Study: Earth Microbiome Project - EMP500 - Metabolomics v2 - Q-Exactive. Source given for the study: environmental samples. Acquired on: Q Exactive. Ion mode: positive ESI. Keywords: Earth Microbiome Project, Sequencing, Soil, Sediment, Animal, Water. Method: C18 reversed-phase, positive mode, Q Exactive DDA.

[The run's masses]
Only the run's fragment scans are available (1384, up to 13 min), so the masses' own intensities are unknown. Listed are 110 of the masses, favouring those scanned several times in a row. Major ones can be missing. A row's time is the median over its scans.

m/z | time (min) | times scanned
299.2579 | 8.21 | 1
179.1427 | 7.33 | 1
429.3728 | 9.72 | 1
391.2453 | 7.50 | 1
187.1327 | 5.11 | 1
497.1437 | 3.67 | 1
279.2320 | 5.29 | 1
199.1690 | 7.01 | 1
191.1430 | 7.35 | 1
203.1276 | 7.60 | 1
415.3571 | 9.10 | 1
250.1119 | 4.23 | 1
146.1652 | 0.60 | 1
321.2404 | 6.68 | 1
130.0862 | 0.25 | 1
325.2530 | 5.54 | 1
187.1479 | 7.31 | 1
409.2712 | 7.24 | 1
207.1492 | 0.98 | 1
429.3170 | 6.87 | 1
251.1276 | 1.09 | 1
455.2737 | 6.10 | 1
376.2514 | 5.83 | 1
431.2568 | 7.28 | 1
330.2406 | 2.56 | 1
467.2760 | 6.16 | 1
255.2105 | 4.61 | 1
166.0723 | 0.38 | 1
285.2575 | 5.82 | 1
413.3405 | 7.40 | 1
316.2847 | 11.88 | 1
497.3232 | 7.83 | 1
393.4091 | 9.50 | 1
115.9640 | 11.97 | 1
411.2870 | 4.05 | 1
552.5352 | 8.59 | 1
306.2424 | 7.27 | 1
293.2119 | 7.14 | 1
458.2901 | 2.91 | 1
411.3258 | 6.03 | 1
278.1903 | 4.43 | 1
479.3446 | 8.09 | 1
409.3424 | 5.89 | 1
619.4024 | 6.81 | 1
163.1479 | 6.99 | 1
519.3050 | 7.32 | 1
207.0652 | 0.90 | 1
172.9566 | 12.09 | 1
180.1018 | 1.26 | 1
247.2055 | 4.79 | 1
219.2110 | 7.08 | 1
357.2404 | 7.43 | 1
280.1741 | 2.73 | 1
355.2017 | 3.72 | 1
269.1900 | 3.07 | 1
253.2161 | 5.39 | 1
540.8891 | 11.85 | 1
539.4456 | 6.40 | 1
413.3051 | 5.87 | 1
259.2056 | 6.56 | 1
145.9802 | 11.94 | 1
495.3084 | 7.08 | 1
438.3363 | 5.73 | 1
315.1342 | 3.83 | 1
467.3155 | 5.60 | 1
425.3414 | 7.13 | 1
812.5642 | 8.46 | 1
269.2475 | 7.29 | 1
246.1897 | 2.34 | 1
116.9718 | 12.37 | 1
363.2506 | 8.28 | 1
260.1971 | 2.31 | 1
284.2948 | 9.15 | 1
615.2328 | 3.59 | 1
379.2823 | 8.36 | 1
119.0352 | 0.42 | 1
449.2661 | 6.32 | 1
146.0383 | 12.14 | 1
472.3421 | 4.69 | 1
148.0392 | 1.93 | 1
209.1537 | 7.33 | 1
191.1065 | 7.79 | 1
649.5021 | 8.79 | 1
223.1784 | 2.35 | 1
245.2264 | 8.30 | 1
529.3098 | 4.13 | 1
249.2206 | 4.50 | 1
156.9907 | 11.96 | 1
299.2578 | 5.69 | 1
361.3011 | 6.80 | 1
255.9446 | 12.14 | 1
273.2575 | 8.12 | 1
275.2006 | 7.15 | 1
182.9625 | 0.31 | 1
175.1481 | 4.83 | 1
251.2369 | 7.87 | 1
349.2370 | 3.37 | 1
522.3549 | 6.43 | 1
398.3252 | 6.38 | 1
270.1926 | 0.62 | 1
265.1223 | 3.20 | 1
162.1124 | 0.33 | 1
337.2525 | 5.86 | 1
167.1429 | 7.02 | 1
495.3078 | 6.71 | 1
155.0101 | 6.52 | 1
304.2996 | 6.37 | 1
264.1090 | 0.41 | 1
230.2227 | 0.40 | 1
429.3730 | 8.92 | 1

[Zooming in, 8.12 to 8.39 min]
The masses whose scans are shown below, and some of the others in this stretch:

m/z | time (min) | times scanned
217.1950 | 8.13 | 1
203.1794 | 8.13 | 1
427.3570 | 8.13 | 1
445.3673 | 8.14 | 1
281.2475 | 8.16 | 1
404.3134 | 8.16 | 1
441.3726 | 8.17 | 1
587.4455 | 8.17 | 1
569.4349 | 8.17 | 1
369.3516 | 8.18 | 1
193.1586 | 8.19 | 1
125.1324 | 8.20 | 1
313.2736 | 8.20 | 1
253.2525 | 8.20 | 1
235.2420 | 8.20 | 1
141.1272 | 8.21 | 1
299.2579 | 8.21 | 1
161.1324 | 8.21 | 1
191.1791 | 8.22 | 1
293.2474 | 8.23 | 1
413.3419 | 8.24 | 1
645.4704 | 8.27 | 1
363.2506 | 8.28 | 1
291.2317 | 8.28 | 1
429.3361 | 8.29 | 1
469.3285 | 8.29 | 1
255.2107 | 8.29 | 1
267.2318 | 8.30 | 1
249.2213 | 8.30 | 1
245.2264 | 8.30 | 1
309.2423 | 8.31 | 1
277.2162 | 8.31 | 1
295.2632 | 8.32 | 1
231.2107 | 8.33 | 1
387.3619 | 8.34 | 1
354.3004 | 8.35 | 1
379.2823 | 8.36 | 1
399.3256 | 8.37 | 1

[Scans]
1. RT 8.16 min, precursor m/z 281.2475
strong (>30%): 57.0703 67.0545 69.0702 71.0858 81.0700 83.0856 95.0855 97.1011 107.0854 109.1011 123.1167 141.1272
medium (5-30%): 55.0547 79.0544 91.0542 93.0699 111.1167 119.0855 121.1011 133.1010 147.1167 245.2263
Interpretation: Composition C18H33O2+; not identified further.
Peak formulas, by exact mass: 55.0547 C4H7+ | 57.0703 C4H9+ | 67.0545 C5H7+ | 69.0702 C5H9+ | 71.0858 C5H11+ | 79.0544 C6H7+ | 81.0700 C6H9+ | 83.0856 C6H11+ (loss of C12H22O2) | 91.0542 C7H7+ | 93.0699 C7H9+ (loss of C11H24O2) | 95.0855 C7H11+ (loss of C11H22O2) | 97.1011 C7H13+ (loss of C11H20O2) | 107.0854 C8H11+ (loss of C10H22O2) | 109.1011 C8H13+ (loss of C10H20O2) | 111.1167 C8H15+ (loss of C10H18O2) | 119.0855 C9H11+ | 123.1167 C9H15+ (loss of C9H18O2) | 133.1010 C10H13+ | 141.1272 C9H17O+ (loss of C9H16O) | 147.1167 C11H15+ | 245.2263 C18H29+ (loss of 2 H2O)

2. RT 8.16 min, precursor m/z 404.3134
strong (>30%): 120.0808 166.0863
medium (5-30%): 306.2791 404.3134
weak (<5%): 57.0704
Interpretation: A weak lead: FA 18:1 amide of valine, C23H43NO3, [M+Na]+. Another ion of the same compound would help confirm this.
Peak formulas, by exact mass: 57.0704 C4H9+ | 120.0808 C8H10N+ | 166.0863 C9H12NO2+ | 306.2791 C20H36NO+ (loss of C3H7NaO2) | 404.3134 precursor

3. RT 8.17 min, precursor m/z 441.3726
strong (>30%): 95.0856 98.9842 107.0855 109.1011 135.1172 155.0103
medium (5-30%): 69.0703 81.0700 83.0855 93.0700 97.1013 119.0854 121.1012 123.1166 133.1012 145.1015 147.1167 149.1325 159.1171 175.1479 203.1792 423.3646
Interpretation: Composition C30H49O2+; not identified further. Likely class: Prenol lipids.
Peak formulas, by exact mass: 69.0703 C5H9+ | 81.0700 C6H9+ | 83.0855 C6H11+ | 93.0700 C7H9+ | 95.0856 C7H11+ | 97.1013 C7H13+ | 107.0855 C8H11+ | 109.1011 C8H13+ | 119.0854 C9H11+ | 123.1166 C9H15+ | 133.1012 C10H13+ | 145.1015 C11H13+ | 147.1167 C11H15+ | 149.1325 C11H17+ | 159.1171 C12H15+ | 175.1479 C13H19+ | 203.1792 C15H23+

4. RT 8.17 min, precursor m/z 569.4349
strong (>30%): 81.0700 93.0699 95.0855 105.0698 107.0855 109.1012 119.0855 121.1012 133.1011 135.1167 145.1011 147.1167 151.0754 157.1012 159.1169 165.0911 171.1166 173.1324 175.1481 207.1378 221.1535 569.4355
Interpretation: Formula C40H56O2, ion [M+H]+. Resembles Zeaxanthin (C1C(O)CC(C)=C(C=CC(C)=CC=CC(C)=CC=CC=C(C)C=CC=C(C)C=CC2=C(C)CC(O)CC2(C)C)C1(C)C) but not peak for peak; possibly an isomer. Class: Lipids and lipid-like molecules / Prenol lipids.
Peak formulas, by exact mass: 93.0699 C7H9+ | 95.0855 C7H11+ | 105.0698 C8H9+ | 107.0855 C8H11+ | 109.1012 C8H13+ | 119.0855 C9H11+ | 133.1011 C10H13+ | 145.1011 C11H13+ | 147.1167 C11H15+ | 157.1012 C12H13+ | 159.1169 C12H15+ | 171.1166 C13H15+ | 173.1324 C13H17+ | 175.1481 C13H19+ | 569.4355 precursor

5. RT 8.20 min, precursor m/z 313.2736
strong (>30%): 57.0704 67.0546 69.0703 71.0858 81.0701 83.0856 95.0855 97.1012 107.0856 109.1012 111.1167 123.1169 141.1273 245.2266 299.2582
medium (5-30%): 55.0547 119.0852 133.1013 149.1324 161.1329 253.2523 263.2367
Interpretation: Ion C19H37O3+, likely [M+H]+ of C19H36O3; structure open. Likely class: Fatty Acyls.
Possible structures for C19H36O3 [M+H]+ (probability): Methyl 10-oxooctadecanoate, CCCCCCCCC(=O)CCCCCCCCC(=O)OC: 27% | something else: 73%
Peak formulas, by exact mass: 55.0547 C4H7+ | 57.0704 C4H9+ | 67.0546 C5H7+ | 69.0703 C5H9+ | 71.0858 C5H11+ | 81.0701 C6H9+ | 83.0856 C6H11+ | 95.0855 C7H11+ | 97.1012 C7H13+ | 107.0856 C8H11+ | 109.1012 C8H13+ | 111.1167 C8H15+ | 119.0852 C9H11+ | 123.1169 C9H15+ (loss of C10H22O3) | 133.1013 C10H13+ | 141.1273 C9H17O+ (loss of C10H20O2) | 149.1324 C11H17+ | 161.1329 C12H17+ | 245.2266 C18H29+ | 253.2523 C17H33O+ (loss of C2H4O2) | 263.2367 C18H31O+ | 299.2582 C18H35O3+ (loss of CH2)

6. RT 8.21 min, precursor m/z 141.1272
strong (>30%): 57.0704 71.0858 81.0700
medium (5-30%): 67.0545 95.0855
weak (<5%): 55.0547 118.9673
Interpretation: Composition C9H17O+; not identified further.
Peak formulas, by exact mass: 57.0704 C4H9+ (loss of C5H8O) | 67.0545 C5H7+ (loss of C4H10O) | 71.0858 C5H11+ (loss of C4H6O) | 81.0700 C6H9+ (loss of C3H8O) | 95.0855 C7H11+ (loss of C2H6O)

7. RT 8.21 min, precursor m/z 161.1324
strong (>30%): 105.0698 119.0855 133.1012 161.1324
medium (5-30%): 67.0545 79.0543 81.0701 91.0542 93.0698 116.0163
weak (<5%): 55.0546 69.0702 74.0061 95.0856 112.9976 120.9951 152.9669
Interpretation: Composition C12H17+; not identified further.
Peak formulas, by exact mass: 67.0545 C5H7+ (loss of C7H10) | 69.0702 C5H9+ (loss of C7H8) | 79.0543 C6H7+ (loss of C6H10) | 81.0701 C6H9+ (loss of C6H8) | 91.0542 C7H7+ (loss of C5H10) | 93.0698 C7H9+ (loss of C5H8) | 95.0856 C7H11+ (loss of C5H6) | 105.0698 C8H9+ (loss of C4H8) | 119.0855 C9H11+ (loss of C3H6) | 133.1012 C10H13+ (loss of C2H4) | 161.1324 precursor

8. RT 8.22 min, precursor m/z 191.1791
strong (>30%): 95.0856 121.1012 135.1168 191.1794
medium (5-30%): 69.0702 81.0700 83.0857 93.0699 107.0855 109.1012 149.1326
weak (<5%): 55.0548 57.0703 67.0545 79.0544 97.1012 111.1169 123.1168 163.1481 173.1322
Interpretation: Composition C14H23+; not identified further.
Peak formulas, by exact mass: 55.0548 C4H7+ (loss of C10H16) | 67.0545 C5H7+ (loss of C9H16) | 69.0702 C5H9+ (loss of C9H14) | 79.0544 C6H7+ (loss of C8H16) | 81.0700 C6H9+ (loss of C8H14) | 83.0857 C6H11+ (loss of C8H12) | 93.0699 C7H9+ (loss of C7H14) | 95.0856 C7H11+ (loss of C7H12) | 97.1012 C7H13+ (loss of C7H10) | 107.0855 C8H11+ (loss of C6H12) | 109.1012 C8H13+ (loss of C6H10) | 111.1169 C8H15+ (loss of C6H8) | 123.1168 C9H15+ (loss of C5H8) | 149.1326 C11H17+ (loss of C3H6) | 163.1481 C12H19+ (loss of C2H4) | 191.1794 precursor

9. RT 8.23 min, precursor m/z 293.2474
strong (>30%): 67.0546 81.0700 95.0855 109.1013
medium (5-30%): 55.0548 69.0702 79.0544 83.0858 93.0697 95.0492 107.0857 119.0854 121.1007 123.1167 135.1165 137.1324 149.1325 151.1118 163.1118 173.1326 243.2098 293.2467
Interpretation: A weak lead: FA 18:3 methyl ester, C19H32O2, [M+H]+.
Peak formulas, by exact mass: 55.0548 C4H7+ | 67.0546 C5H7+ | 69.0702 C5H9+ | 79.0544 C6H7+ | 81.0700 C6H9+ | 83.0858 C6H11+ | 93.0697 C7H9+ | 95.0492 C6H7O+ (loss of C13H26O) | 95.0855 C7H11+ (loss of C12H22O2) | 107.0857 C8H11+ (loss of C11H22O2) | 109.1013 C8H13+ (loss of C11H20O2) | 119.0854 C9H11+ (loss of C10H22O2) | 123.1167 C9H15+ (loss of C10H18O2) | 137.1324 C10H17+ (loss of C9H16O2) | 149.1325 C11H17+ (loss of C8H16O2) | 151.1118 C10H15O+ (loss of C9H18O) | 163.1118 C11H15O+ (loss of C8H18O) | 243.2098 C18H27+ | 293.2467 precursor

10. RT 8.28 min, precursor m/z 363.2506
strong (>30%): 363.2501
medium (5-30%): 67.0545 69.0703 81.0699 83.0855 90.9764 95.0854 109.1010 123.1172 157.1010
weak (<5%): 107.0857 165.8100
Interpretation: Best ion formula, uncertain: C20H36NaO4+. Another ion of the same compound would help confirm this.
Peak formulas, by exact mass: 67.0545 C5H7+ | 69.0703 C5H9+ | 81.0699 C6H9+ | 83.0855 C6H11+ | 95.0854 C7H11+ | 107.0857 C8H11+ | 109.1010 C8H13+ | 123.1172 C9H15+ | 157.1010 C12H13+ | 363.2501 precursor

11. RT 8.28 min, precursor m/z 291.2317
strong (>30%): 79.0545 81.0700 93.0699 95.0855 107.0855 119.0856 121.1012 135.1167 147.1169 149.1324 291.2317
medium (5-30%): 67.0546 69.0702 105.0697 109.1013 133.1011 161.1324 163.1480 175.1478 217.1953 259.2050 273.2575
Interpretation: Composition C19H31O2+; not identified further.
Peak formulas, by exact mass: 67.0546 C5H7+ | 69.0702 C5H9+ | 79.0545 C6H7+ | 81.0700 C6H9+ | 93.0699 C7H9+ (loss of C12H22O2) | 95.0855 C7H11+ (loss of C12H20O2) | 105.0697 C8H9+ (loss of C11H22O2) | 107.0855 C8H11+ (loss of C11H20O2) | 109.1013 C8H13+ (loss of C11H18O2) | 119.0856 C9H11+ (loss of C10H20O2) | 133.1011 C10H13+ (loss of C9H18O2) | 147.1169 C11H15+ (loss of C8H16O2) | 149.1324 C11H17+ (loss of C8H14O2) | 161.1324 C12H17+ (loss of C7H14O2) | 163.1480 C12H19+ (loss of C7H12O2) | 175.1478 C13H19+ (loss of C6H12O2) | 217.1953 C16H25+ (loss of C3H6O2) | 259.2050 C18H27O+ (loss of CH4O) | 291.2317 precursor

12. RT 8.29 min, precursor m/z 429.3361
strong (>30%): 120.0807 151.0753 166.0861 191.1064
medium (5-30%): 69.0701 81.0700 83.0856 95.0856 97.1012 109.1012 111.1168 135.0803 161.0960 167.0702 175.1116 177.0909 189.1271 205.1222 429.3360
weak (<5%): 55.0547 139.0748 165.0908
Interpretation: Low-mass fragments fit 167.0702 C9H11O3+, 151.0753 C9H11O2+, 135.0803 C9H11O+, 120.0807 C8H10N+, 111.1168 C8H15+, 109.1012 C8H13+, 97.1012 C7H13+, 95.0856 C7H11+, 83.0856 C6H11+, 81.0700 C6H9+, 69.0701 C5H9+.

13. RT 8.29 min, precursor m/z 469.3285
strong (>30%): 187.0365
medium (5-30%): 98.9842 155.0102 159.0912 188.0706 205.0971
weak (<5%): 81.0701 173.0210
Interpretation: Best ion formula, uncertain: C28H46NaO4+. Another ion of the same compound would help confirm this.
Peak formulas, by exact mass: 81.0701 C6H9+ | 187.0365 C9H8NaO3+

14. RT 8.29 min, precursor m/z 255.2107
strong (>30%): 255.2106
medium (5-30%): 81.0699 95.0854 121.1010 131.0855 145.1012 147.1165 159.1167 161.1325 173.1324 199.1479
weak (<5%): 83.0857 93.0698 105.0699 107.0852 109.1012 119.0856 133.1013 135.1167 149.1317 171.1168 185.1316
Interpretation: Composition C19H27+; not identified further. Likely class: Steroids and steroid derivatives.
Peak formulas, by exact mass: 81.0699 C6H9+ (loss of C13H18) | 83.0857 C6H11+ (loss of C13H16) | 93.0698 C7H9+ (loss of C12H18) | 95.0854 C7H11+ (loss of C12H16) | 105.0699 C8H9+ (loss of C11H18) | 107.0852 C8H11+ (loss of C11H16) | 109.1012 C8H13+ (loss of C11H14) | 119.0856 C9H11+ (loss of C10H16) | 131.0855 C10H11+ (loss of C9H16) | 133.1013 C10H13+ (loss of C9H14) | 145.1012 C11H13+ (loss of C8H14) | 147.1165 C11H15+ (loss of C8H12) | 149.1317 C11H17+ (loss of C8H10) | 159.1167 C12H15+ (loss of C7H12) | 161.1325 C12H17+ (loss of C7H10) | 171.1168 C13H15+ (loss of C6H12) | 173.1324 C13H17+ (loss of C6H10) | 185.1316 C14H17+ (loss of C5H10) | 199.1479 C15H19+ (loss of C4H8) | 255.2106 precursor

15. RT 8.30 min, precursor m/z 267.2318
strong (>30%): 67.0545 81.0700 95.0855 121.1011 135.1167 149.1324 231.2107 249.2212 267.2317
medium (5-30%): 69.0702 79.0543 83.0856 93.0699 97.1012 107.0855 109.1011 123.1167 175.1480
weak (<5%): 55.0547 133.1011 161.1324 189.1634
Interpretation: Composition C17H31O2+; not identified further.
Peak formulas, by exact mass: 67.0545 C5H7+ | 69.0702 C5H9+ (loss of C12H22O2) | 79.0543 C6H7+ (loss of C11H24O2) | 81.0700 C6H9+ (loss of C11H22O2) | 83.0856 C6H11+ (loss of C11H20O2) | 93.0699 C7H9+ (loss of C10H22O2) | 95.0855 C7H11+ (loss of C10H20O2) | 97.1012 C7H13+ (loss of C10H18O2) | 107.0855 C8H11+ (loss of C9H20O2) | 109.1011 C8H13+ (loss of C9H18O2) | 123.1167 C9H15+ (loss of C8H16O2) | 149.1324 C11H17+ (loss of C6H14O2) | 231.2107 C17H27+ (loss of 2 H2O) | 249.2212 C17H29O+ (loss of H2O) | 267.2317 precursor

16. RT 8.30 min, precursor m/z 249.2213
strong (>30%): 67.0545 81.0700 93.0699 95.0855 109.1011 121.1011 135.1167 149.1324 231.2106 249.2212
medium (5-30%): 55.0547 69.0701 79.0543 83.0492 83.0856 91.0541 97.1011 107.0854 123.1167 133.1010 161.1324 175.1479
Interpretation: Composition C17H29O+; not identified further.
Peak formulas, by exact mass: 55.0547 C4H7+ (loss of C13H22O) | 67.0545 C5H7+ (loss of C12H22O) | 69.0701 C5H9+ (loss of C12H20O) | 79.0543 C6H7+ (loss of C11H22O) | 81.0700 C6H9+ (loss of C11H20O) | 83.0492 C5H7O+ (loss of C12H22) | 83.0856 C6H11+ (loss of C11H18O) | 91.0541 C7H7+ (loss of C10H22O) | 93.0699 C7H9+ (loss of C10H20O) | 95.0855 C7H11+ (loss of C10H18O) | 97.1011 C7H13+ (loss of C10H16O) | 107.0854 C8H11+ (loss of C9H18O) | 109.1011 C8H13+ (loss of C9H16O) | 123.1167 C9H15+ (loss of C8H14O) | 133.1010 C10H13+ (loss of C7H16O) | 149.1324 C11H17+ (loss of C6H12O) | 161.1324 C12H17+ (loss of C5H12O) | 175.1479 C13H19+ (loss of C4H10O) | 231.2106 C17H27+ (loss of H2O) | 249.2212 precursor

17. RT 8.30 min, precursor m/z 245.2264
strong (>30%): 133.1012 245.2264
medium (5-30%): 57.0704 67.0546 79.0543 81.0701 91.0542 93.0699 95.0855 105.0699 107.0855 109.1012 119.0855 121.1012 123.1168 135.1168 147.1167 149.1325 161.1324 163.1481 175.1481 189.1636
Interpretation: Composition C18H29+; not identified further.
Peak formulas, by exact mass: 57.0704 C4H9+ (loss of C14H20) | 67.0546 C5H7+ (loss of C13H22) | 79.0543 C6H7+ (loss of C12H22) | 81.0701 C6H9+ (loss of C12H20) | 91.0542 C7H7+ (loss of C11H22) | 93.0699 C7H9+ (loss of C11H20) | 95.0855 C7H11+ (loss of C11H18) | 105.0699 C8H9+ (loss of C10H20) | 107.0855 C8H11+ (loss of C10H18) | 109.1012 C8H13+ (loss of C10H16) | 119.0855 C9H11+ (loss of C9H18) | 123.1168 C9H15+ (loss of C9H14) | 133.1012 C10H13+ (loss of C8H16) | 147.1167 C11H15+ (loss of C7H14) | 149.1325 C11H17+ (loss of C7H12) | 161.1324 C12H17+ (loss of C6H12) | 163.1481 C12H19+ (loss of C6H10) | 175.1481 C13H19+ (loss of C5H10) | 189.1636 C14H21+ (loss of C4H8) | 245.2264 precursor

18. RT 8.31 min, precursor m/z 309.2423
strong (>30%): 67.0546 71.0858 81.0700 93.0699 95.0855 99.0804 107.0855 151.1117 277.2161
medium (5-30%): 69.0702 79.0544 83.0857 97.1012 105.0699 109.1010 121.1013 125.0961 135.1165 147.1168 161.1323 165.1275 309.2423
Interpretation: A weak lead: FA 18:3;O methyl ester, C19H32O3, [M+H]+.
Peak formulas, by exact mass: 67.0546 C5H7+ | 69.0702 C5H9+ | 71.0858 C5H11+ | 79.0544 C6H7+ | 81.0700 C6H9+ | 83.0857 C6H11+ | 93.0699 C7H9+ | 95.0855 C7H11+ | 97.1012 C7H13+ | 99.0804 C6H11O+ | 105.0699 C8H9+ | 107.0855 C8H11+ | 109.1010 C8H13+ | 125.0961 C8H13O+ (loss of C11H20O2) | 147.1168 C11H15+ (loss of C8H18O3) | 151.1117 C10H15O+ (loss of C9H18O2) | 161.1323 C12H17+ (loss of C7H16O3) | 165.1275 C11H17O+ (loss of C8H16O2) | 277.2161 C18H29O2+ (loss of CH4O) | 309.2423 precursor

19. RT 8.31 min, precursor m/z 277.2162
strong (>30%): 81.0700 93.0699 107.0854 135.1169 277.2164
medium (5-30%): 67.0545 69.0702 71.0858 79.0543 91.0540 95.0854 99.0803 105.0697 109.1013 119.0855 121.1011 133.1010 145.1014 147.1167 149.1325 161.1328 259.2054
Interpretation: Composition C18H29O2+; not identified further. May be an in-source fragment.
Peak formulas, by exact mass: 67.0545 C5H7+ | 69.0702 C5H9+ | 71.0858 C5H11+ | 79.0543 C6H7+ (loss of C12H22O2) | 81.0700 C6H9+ (loss of C12H20O2) | 91.0540 C7H7+ (loss of C11H22O2) | 93.0699 C7H9+ (loss of C11H20O2) | 95.0854 C7H11+ (loss of C11H18O2) | 99.0803 C6H11O+ (loss of C12H18O) | 105.0697 C8H9+ (loss of C10H20O2) | 107.0854 C8H11+ (loss of C10H18O2) | 109.1013 C8H13+ (loss of C10H16O2) | 119.0855 C9H11+ (loss of C9H18O2) | 133.1010 C10H13+ (loss of C8H16O2) | 145.1014 C11H13+ (loss of C7H16O2) | 147.1167 C11H15+ (loss of C7H14O2) | 149.1325 C11H17+ (loss of C7H12O2) | 161.1328 C12H17+ (loss of C6H12O2) | 259.2054 C18H27O+ (loss of H2O) | 277.2164 precursor

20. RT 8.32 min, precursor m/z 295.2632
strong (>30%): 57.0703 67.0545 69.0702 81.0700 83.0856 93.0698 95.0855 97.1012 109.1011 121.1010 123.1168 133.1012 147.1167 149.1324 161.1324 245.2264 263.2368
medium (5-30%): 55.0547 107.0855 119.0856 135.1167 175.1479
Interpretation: A weak lead: FA 18:1;O methyl ester, C19H36O3, [M+H-H2O]+.
Peak formulas, by exact mass: 55.0547 C4H7+ | 57.0703 C4H9+ | 67.0545 C5H7+ | 69.0702 C5H9+ | 81.0700 C6H9+ | 83.0856 C6H11+ | 93.0698 C7H9+ | 95.0855 C7H11+ | 97.1012 C7H13+ (loss of C12H22O2) | 107.0855 C8H11+ (loss of C11H24O2) | 109.1011 C8H13+ (loss of C11H22O2) | 119.0856 C9H11+ | 123.1168 C9H15+ (loss of C10H20O2) | 133.1012 C10H13+ | 147.1167 C11H15+ | 149.1324 C11H17+ (loss of C8H18O2) | 161.1324 C12H17+ | 245.2264 C18H29+ | 263.2368 C18H31O+ (loss of CH4O)

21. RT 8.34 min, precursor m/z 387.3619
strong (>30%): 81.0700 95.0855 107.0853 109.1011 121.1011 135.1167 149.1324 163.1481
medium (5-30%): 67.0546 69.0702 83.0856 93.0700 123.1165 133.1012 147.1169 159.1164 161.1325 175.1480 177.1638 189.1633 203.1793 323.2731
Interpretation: Tentative: Cholestan-3-One (C27H46O, [M+H]+), CC(C)CCCC(C)C1CCC2C3CCC4CC(=O)CCC4(C)C3CCC12C, or a close isomer.
Peak formulas, by exact mass: 67.0546 C5H7+ | 69.0702 C5H9+ | 81.0700 C6H9+ | 83.0856 C6H11+ | 93.0700 C7H9+ | 95.0855 C7H11+ | 107.0853 C8H11+ | 109.1011 C8H13+ | 123.1165 C9H15+ | 133.1012 C10H13+ | 147.1169 C11H15+ | 149.1324 C11H17+ | 159.1164 C12H15+ | 161.1325 C12H17+ | 163.1481 C12H19+ | 175.1480 C13H19+ | 177.1638 C13H21+ | 189.1633 C14H21+ (loss of C13H26O) | 203.1793 C15H23+ (loss of C12H24O)

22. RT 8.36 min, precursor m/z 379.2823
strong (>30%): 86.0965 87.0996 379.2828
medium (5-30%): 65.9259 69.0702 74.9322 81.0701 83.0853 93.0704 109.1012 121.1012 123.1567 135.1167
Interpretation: Low-mass fragments fit 109.1012 C8H13+, 86.0965 C5H12N+, 83.0853 C6H11+, 81.0701 C6H9+, 69.0702 C5H9+.

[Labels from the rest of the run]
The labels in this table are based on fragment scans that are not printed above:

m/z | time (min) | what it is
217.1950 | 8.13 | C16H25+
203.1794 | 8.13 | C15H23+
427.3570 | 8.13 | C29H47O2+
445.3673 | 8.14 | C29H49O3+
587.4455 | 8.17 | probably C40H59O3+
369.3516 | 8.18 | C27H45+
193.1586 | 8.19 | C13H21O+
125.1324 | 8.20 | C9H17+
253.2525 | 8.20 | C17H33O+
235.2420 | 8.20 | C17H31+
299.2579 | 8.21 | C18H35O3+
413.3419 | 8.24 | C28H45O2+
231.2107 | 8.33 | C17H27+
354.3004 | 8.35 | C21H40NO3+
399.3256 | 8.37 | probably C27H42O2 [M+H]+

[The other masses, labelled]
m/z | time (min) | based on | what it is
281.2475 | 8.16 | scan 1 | C18H33O2+
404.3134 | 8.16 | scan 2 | tentatively FA 18:1 amide of valine, C23H43NO3 [M+Na]+
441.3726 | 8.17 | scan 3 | C30H49O2+
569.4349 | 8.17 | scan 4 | tentatively Zeaxanthin or an isomer, C40H56O2 [M+H]+
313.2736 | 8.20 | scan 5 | probably C19H36O3 [M+H]+
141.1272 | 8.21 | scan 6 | C9H17O+
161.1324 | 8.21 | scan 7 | C12H17+
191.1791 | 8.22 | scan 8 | C14H23+
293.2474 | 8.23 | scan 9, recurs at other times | tentatively FA 18:3 methyl ester, C19H32O2 [M+H]+ (perhaps background, or a peak's tail)
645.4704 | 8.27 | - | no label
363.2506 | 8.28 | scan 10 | tentatively C20H36NaO4+
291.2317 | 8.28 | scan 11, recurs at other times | C19H31O2+ (perhaps background, or a peak's tail)
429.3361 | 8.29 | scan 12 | no label
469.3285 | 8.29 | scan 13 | tentatively C28H46NaO4+
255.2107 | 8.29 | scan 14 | C19H27+
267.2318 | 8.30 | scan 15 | C17H31O2+
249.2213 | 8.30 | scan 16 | C17H29O+
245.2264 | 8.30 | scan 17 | C18H29+
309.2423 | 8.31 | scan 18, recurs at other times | tentatively FA 18:3;O methyl ester, C19H32O3 [M+H]+ (perhaps background, or a peak's tail)
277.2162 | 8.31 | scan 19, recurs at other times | C18H29O2+ (perhaps background, or a peak's tail)
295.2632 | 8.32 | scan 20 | tentatively FA 18:1;O methyl ester, C19H36O3 [M+H-H2O]+
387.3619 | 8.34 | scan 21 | tentatively Cholestan-3-One or an isomer, C27H46O [M+H]+
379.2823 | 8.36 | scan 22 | no label